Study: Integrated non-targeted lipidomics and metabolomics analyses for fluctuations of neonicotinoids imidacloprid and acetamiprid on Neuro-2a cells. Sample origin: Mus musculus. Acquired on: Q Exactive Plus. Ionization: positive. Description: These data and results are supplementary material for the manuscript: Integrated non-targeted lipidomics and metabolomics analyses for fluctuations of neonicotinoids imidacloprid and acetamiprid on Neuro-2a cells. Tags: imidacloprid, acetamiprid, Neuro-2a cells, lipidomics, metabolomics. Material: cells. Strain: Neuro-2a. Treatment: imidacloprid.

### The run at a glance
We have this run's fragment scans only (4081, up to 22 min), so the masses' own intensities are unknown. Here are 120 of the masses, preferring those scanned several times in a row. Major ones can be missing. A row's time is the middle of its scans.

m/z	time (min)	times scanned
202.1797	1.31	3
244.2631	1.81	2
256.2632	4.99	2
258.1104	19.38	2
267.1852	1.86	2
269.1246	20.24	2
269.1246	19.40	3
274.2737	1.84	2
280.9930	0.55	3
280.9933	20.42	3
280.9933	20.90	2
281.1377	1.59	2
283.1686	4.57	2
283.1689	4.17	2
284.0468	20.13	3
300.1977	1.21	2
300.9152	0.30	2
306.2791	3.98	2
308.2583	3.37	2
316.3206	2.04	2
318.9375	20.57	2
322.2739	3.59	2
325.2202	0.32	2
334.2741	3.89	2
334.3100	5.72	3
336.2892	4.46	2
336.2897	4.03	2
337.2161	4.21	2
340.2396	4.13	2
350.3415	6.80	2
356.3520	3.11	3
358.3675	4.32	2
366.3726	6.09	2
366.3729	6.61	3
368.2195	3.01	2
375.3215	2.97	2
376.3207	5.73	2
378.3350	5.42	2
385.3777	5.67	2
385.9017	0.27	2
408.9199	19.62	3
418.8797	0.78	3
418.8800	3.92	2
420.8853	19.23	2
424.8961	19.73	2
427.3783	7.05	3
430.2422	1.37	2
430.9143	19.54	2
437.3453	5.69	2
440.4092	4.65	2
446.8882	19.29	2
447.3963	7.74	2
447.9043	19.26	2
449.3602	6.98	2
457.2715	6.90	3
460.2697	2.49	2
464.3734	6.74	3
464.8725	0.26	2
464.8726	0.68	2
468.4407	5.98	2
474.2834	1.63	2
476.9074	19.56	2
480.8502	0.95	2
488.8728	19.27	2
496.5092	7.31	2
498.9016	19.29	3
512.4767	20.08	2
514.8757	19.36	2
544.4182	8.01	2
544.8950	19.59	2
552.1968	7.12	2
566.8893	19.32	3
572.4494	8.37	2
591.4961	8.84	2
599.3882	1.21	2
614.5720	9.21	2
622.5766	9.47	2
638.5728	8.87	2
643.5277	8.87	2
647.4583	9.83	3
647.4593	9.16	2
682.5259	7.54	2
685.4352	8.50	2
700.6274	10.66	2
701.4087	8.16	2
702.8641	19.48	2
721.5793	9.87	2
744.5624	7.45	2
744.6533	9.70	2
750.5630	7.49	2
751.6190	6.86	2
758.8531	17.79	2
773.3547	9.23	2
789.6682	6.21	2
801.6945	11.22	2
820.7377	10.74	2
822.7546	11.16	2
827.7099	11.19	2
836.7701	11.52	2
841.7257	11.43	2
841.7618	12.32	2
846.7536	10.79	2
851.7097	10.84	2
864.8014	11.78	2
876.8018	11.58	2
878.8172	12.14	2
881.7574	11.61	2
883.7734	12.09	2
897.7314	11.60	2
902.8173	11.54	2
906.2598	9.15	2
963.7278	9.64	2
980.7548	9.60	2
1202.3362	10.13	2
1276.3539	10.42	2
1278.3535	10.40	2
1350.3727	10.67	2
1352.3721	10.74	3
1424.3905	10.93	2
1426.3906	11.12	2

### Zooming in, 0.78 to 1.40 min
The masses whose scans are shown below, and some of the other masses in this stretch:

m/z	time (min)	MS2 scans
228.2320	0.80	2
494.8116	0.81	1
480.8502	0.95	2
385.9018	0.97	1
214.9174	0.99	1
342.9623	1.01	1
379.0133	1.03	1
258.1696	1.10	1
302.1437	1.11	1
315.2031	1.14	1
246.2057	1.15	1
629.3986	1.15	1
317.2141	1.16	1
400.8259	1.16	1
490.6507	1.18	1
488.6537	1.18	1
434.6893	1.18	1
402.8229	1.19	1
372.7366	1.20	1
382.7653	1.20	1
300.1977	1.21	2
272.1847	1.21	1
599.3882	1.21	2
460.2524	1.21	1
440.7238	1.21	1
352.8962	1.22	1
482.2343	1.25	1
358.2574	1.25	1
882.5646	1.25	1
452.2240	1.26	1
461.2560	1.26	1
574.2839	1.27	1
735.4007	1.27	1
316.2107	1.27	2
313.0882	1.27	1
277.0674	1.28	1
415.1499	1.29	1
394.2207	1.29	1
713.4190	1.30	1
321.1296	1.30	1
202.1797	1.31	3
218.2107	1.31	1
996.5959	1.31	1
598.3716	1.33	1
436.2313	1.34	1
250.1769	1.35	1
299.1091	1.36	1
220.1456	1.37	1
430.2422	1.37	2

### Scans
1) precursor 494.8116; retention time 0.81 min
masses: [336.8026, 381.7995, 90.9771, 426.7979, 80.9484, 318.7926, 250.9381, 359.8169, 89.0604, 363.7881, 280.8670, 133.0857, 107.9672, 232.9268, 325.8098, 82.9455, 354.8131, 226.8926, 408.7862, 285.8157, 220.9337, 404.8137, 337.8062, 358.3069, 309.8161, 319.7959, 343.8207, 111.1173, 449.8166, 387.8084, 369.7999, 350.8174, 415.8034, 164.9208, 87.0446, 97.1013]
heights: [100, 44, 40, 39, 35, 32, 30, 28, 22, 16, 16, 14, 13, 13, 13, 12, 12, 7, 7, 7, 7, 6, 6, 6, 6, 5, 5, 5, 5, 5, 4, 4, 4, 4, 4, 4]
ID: Likely inorganic or metal-containing ion.

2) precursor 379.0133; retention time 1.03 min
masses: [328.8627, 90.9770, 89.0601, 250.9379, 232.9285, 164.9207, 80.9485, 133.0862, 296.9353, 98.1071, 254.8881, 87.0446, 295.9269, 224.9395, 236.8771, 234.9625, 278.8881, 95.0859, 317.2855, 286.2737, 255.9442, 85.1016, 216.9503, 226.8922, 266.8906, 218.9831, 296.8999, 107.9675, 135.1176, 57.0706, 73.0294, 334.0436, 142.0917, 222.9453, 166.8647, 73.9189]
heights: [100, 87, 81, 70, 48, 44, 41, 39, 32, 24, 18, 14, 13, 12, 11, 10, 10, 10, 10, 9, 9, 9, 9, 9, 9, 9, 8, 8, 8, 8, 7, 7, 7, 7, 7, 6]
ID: Likely inorganic or metal-containing ion.

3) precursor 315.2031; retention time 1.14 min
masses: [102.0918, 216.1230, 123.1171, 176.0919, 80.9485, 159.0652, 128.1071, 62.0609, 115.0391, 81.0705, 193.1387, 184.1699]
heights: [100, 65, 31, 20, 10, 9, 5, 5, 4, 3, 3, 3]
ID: Low-mass fragments fit 102.0918 C5H12NO+. No confident formula. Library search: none.

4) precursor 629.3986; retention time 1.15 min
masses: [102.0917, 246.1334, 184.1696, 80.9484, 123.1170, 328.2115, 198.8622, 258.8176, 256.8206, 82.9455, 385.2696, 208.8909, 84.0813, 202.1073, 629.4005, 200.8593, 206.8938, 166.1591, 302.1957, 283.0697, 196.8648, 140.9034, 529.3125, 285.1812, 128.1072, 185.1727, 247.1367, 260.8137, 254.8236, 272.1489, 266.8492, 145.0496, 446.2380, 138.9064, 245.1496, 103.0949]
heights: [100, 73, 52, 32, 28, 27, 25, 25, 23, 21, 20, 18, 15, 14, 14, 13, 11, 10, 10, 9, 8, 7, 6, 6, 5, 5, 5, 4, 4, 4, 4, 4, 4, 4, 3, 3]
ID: Low-mass fragments fit 166.1591 C11H20N+, 128.1072 C7H14NO+, 102.0917 C5H12NO+, 84.0813 C5H10N+. No confident formula. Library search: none.

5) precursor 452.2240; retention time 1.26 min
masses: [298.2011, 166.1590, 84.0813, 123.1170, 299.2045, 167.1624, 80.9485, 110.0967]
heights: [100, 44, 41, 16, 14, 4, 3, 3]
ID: Tentatively COC(=O)CCC(=O)OCCN1C(C)(C)CC(OC(=O)CCC(=O)OC)CC1(C)C (C21H35NO8, [M+Na]+).
Structure candidates for C21H35NO8 [M+Na]+, most likely first: COC(=O)CCC(=O)OCCN1C(C)(C)CC(OC(=O)CCC(=O)OC)CC1(C)C 0.52; none of these 0.48
Peak formulas, by exact mass: m/z 166.1590 C11H20N+; m/z 84.0813 C5H10N+

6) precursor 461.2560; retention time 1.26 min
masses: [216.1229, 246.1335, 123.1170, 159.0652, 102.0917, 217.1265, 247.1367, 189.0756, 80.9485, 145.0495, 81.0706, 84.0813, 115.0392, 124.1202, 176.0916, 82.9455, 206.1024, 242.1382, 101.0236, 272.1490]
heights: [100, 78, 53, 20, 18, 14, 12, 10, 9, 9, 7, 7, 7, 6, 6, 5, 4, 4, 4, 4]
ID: Low-mass fragments fit 115.0392 C5H7O3+, 102.0917 C5H12NO+, 84.0813 C5H10N+, 81.0706 C6H9+. No confident formula. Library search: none.

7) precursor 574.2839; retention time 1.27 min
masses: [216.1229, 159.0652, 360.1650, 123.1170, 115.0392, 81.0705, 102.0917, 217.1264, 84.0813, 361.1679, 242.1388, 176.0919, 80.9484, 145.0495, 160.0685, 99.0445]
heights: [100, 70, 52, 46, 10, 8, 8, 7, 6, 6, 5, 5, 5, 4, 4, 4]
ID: Tentative composition C27H44NO12+.
Peak formulas, by exact mass: m/z 360.1650 C16H26NO8+; m/z 242.1388 C12H20NO4+; m/z 216.1229 C10H18NO4+; m/z 176.0919 C7H14NO4+; m/z 159.0652 C7H11O4+; m/z 145.0495 C6H9O4+; m/z 115.0392 C5H7O3+; m/z 102.0917 C5H12NO+; m/z 84.0813 C5H10N+; m/z 81.0705 C6H9+

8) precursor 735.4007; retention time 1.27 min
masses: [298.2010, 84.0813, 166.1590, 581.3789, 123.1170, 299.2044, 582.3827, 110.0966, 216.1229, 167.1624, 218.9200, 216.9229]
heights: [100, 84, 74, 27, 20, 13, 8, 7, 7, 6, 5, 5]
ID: Low-mass fragments fit 166.1590 C11H20N+, 110.0966 C7H12N+, 84.0813 C5H10N+. Possible markers: 84.0813 (lysine or pipecolate immonium). No confident formula. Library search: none.

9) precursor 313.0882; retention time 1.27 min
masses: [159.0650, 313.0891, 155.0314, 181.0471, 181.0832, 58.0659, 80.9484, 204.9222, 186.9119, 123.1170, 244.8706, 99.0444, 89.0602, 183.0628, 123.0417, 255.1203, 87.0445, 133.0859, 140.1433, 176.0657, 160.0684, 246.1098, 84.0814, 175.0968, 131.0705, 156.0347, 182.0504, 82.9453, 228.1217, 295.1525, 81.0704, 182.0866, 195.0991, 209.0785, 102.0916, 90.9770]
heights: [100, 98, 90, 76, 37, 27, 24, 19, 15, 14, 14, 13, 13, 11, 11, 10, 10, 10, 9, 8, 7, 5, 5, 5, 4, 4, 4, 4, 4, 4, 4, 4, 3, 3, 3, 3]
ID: Losses from the precursor: C5H8O4 to 181.0471. Low-mass fragments fit 99.0444 C5H7O2+, 89.0602 C4H9O2+, 87.0445 C4H7O2+, 58.0659 C3H8N+. Candidate ion formulas, none certain: C10H21N2O5S2+ 0.09. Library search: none.

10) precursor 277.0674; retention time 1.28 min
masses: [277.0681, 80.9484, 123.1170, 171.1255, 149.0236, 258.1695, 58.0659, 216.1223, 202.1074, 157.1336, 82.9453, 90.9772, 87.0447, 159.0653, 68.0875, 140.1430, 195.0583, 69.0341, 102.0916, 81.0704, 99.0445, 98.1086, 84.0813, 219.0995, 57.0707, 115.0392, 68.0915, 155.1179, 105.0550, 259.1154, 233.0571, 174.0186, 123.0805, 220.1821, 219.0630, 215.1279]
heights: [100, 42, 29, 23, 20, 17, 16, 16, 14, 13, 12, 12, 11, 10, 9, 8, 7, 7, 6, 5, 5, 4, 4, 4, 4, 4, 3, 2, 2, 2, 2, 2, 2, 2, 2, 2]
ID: Low-mass fragments fit 115.0392 C5H7O3+, 105.0550 C4H9O3+, 99.0445 C5H7O2+, 87.0447 C4H7O2+, 81.0704 C6H9+, 69.0341 C4H5O+, 58.0659 C3H8N+, 57.0707 C4H9+. No confident formula. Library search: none.

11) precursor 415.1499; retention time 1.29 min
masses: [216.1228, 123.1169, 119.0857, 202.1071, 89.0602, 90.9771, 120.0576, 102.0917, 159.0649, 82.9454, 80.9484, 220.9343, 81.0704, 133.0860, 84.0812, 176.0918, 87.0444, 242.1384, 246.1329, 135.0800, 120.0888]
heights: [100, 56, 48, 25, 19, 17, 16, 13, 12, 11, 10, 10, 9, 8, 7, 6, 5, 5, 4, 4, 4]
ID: Candidate ion formulas, none certain: C21H23N2O7+ 0.70. If right, neutral C21H22N2O7, [M+H]+. Assuming C21H23N2O7+: fragment formulas: 202.1071 C9H16NO4+, 176.0918 C7H14NO4+, 159.0649 C7H11O4+, 133.0860 C6H13O3+, 119.0857 C9H11+, 102.0917 C5H12NO+, 89.0602 C4H9O2+, 87.0444 C4H7O2+, 84.0812 C5H10N+, 81.0704 C6H9+. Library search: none.

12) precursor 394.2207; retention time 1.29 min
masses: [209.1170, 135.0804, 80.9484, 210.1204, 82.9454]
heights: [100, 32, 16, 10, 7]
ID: Likely Bisphenol A bis(2,3-dihydroxypropyl) ether, CC(C)(c1ccc(OCC(O)CO)cc1)c1ccc(OCC(O)CO)cc1 (C21H28O6, [M+NH4]+). Likely class: Benzene and substituted derivatives.
Structure candidates for C21H28O6 [M+NH4]+, most likely first: Bisphenol A bis(2,3-dihydroxypropyl) ether, CC(C)(c1ccc(OCC(O)CO)cc1)c1ccc(OCC(O)CO)cc1 0.88; none of these 0.12
Peak formulas, by exact mass: m/z 209.1170 C12H17O3+ (C9H15NO3 lost); m/z 135.0804 C9H11O+

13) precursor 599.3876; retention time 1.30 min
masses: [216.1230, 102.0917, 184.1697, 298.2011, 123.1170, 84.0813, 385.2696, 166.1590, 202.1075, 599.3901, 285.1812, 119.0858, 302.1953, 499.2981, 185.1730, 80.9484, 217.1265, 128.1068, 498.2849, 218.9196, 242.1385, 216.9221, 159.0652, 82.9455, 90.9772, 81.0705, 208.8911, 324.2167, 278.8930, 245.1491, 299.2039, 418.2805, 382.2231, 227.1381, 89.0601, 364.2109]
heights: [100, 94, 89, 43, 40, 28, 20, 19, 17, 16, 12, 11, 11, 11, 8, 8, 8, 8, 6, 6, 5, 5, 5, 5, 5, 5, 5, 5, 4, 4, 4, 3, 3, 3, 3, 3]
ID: Tentative composition C31H55N2O9+.
Peak formulas, by exact mass: m/z 599.3901 precursor; m/z 385.2696 C20H37N2O5+; m/z 324.2167 C18H30NO4+; m/z 298.2011 C16H28NO4+; m/z 285.1812 C14H25N2O4+; m/z 242.1385 C12H20NO4+; m/z 216.1230 C10H18NO4+; m/z 202.1075 C9H16NO4+; m/z 184.1697 C11H22NO+; m/z 166.1590 C11H20N+; m/z 159.0652 C7H11O4+; m/z 128.1068 C7H14NO+; m/z 119.0858 C9H11+; m/z 102.0917 C5H12NO+; m/z 84.0813 C5H10N+; m/z 81.0705 C6H9+

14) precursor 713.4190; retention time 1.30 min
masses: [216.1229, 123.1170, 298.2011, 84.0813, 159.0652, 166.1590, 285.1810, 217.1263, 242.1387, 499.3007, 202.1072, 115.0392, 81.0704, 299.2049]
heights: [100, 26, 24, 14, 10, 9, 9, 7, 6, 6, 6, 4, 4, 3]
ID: Tentative composition C36H61N2O12+.
Peak formulas, by exact mass: m/z 298.2011 C16H28NO4+; m/z 285.1810 C14H25N2O4+; m/z 242.1387 C12H20NO4+; m/z 216.1229 C10H18NO4+; m/z 202.1072 C9H16NO4+; m/z 166.1590 C11H20N+; m/z 159.0652 C7H11O4+; m/z 115.0392 C5H7O3+; m/z 84.0813 C5H10N+; m/z 81.0704 C6H9+

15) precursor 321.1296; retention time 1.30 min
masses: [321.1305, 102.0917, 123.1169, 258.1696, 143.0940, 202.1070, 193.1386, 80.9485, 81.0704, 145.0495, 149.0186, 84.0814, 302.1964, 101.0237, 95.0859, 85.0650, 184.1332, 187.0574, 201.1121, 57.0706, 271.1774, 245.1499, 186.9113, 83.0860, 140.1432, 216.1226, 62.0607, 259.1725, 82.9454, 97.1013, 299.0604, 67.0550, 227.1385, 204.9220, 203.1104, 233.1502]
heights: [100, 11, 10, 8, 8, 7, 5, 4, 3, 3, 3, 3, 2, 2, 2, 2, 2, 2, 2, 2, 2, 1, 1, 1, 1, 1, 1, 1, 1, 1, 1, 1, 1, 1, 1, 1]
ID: Low-mass fragments fit 102.0917 C5H12NO+, 101.0237 C4H5O3+, 97.1013 C7H13+, 95.0859 C7H11+, 85.0650 C5H9O+, 84.0814 C5H10N+, 83.0860 C6H11+, 81.0704 C6H9+, 67.0550 C5H7+, 62.0607 C2H8NO+, 57.0706 C4H9+. Possible markers: 84.0814 (lysine or pipecolate immonium). No confident formula. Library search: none.

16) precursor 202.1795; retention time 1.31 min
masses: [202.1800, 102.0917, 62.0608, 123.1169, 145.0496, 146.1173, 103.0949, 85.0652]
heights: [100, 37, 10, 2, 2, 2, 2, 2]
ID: Likely 4-Hydroxy-1-(2-hydroxyethyl)-2,2,6,6-tetramethylpiperidine, CC1(C)CC(O)CC(C)(C)N1CCO (C11H23NO2, [M+H]+). Likely class: Piperidines.
Structure candidates for C11H23NO2 [M+H]+, most likely first: 4-Hydroxy-1-(2-hydroxyethyl)-2,2,6,6-tetramethylpiperidine, CC1(C)CC(O)CC(C)(C)N1CCO 0.78; 1-(2-hydroxyethyl)-2,2,5,6-tetramethylpiperidin-4-ol, CC1C(O)CC(C)(C)N(CCO)C1C 0.04; 1-(2-hydroxyethyl)-2,2,5,5-tetramethylpiperidin-4-ol, CC1(C)CN(CCO)C(C)(C)CC1O 0.04; none of these 0.14
Peak formulas, by exact mass: m/z 202.1800 precursor; m/z 146.1173 C7H16NO2+ (C4H8 lost); m/z 102.0917 C5H12NO+ (C6H12O lost); m/z 85.0652 C5H9O+ (C6H15NO lost); m/z 62.0608 C2H8NO+ (C9H16O lost)

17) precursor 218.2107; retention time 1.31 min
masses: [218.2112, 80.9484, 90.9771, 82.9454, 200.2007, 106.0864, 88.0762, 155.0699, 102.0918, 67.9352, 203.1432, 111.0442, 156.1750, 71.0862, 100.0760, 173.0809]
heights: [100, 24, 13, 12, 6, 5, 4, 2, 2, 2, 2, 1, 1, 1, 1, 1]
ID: Losses from the precursor: H2O to 200.2007. Low-mass fragments fit 106.0864 C4H12NO2+, 102.0918 C5H12NO+, 88.0762 C4H10NO+. No confident formula. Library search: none.

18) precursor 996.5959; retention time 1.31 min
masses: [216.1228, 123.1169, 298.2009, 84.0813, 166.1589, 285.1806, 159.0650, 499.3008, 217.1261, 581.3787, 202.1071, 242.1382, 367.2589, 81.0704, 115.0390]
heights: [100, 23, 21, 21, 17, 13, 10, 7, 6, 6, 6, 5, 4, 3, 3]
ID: Low-mass fragments fit 166.1589 C11H20N+, 84.0813 C5H10N+. Possible markers: 84.0813 (lysine or pipecolate immonium). No confident formula. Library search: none.

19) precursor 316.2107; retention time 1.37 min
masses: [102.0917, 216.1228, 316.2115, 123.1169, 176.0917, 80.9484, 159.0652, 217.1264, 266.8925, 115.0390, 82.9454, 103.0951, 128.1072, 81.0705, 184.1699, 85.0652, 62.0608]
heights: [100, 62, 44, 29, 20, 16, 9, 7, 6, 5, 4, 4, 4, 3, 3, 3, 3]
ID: Tentatively COC(=O)CCC(=O)OCCN1C(C)(C)CC(O)CC1(C)C (C16H29NO5, [M+H]+). Likely class: Fatty Acyls.
Structure candidates for C16H29NO5 [M+H]+, most likely first: COC(=O)CCC(=O)OCCN1C(C)(C)CC(O)CC1(C)C 0.61; C=C(CC(=O)OC)OOCCN1C(C)(C)CC(O)CC1(C)C 0.07; COC(=O)CCC(=O)OCCN1C(C)(C)CCC(O)C1(C)C 0.05; none of these 0.27
Peak formulas, by exact mass: m/z 316.2115 precursor; m/z 216.1228 C10H18NO4+ (C6H12O lost); m/z 176.0917 C7H14NO4+ (C9H16O lost); m/z 159.0652 C7H11O4+ (C9H19NO lost); m/z 115.0390 C5H7O3+; m/z 102.0917 C5H12NO+

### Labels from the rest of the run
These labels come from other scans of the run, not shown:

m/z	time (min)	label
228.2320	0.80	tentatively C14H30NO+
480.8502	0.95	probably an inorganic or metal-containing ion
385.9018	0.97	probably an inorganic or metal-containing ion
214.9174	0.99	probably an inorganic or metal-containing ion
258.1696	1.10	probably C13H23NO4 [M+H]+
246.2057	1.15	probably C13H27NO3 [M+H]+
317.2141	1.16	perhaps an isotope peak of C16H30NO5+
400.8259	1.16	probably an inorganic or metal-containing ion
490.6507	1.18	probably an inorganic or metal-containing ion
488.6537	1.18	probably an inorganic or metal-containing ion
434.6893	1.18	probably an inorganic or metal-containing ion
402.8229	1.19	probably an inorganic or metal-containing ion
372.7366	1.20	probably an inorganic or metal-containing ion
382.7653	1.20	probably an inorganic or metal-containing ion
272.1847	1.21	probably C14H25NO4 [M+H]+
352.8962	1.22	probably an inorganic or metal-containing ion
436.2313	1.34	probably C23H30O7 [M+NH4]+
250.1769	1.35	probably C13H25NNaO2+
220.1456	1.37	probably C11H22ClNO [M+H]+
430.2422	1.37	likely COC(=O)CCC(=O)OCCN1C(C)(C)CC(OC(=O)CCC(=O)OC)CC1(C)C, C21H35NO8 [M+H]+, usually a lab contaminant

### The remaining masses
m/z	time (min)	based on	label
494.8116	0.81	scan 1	probably an inorganic or metal-containing ion
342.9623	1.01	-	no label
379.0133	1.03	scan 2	probably an inorganic or metal-containing ion
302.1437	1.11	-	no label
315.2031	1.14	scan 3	no label
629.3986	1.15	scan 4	no label
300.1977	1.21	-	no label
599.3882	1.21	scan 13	tentatively C31H55N2O9+
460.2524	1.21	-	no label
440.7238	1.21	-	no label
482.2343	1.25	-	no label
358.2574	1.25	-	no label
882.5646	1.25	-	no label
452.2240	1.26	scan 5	tentatively COC(=O)CCC(=O)OCCN1C(C)(C)CC(OC(=O)CCC(=O)OC)CC1(C)C, C21H35NO8 [M+Na]+, usually a lab contaminant
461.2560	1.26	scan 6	no label
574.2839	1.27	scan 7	tentatively C27H44NO12+
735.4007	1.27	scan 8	no label
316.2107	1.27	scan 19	tentatively COC(=O)CCC(=O)OCCN1C(C)(C)CC(O)CC1(C)C, C16H29NO5 [M+H]+, usually a lab contaminant
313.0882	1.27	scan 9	no label
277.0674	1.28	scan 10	no label
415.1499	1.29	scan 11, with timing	probably [M+K]+ of the molecule that gives 394.2207 (likely Bisphenol A bis(2,3-dihydroxypropyl) ether), usually a lab contaminant
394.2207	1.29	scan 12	likely Bisphenol A bis(2,3-dihydroxypropyl) ether, C21H28O6 [M+NH4]+, usually a lab contaminant
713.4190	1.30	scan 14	tentatively C36H61N2O12+
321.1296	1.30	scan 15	no label
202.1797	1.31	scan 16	likely 4-Hydroxy-1-(2-hydroxyethyl)-2,2,6,6-tetramethylpiperidine, C11H23NO2 [M+H]+, usually a lab contaminant
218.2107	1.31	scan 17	no label
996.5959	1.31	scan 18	no label
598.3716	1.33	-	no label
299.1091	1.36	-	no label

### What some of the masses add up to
- At 1.29 min, 2 masses probably come from one molecule, likely Bisphenol A bis(2,3-dihydroxypropyl) ether (C21H28O6), usually a lab contaminant: 394.2207 [M+NH4]+ and 415.1499 [M+K]+.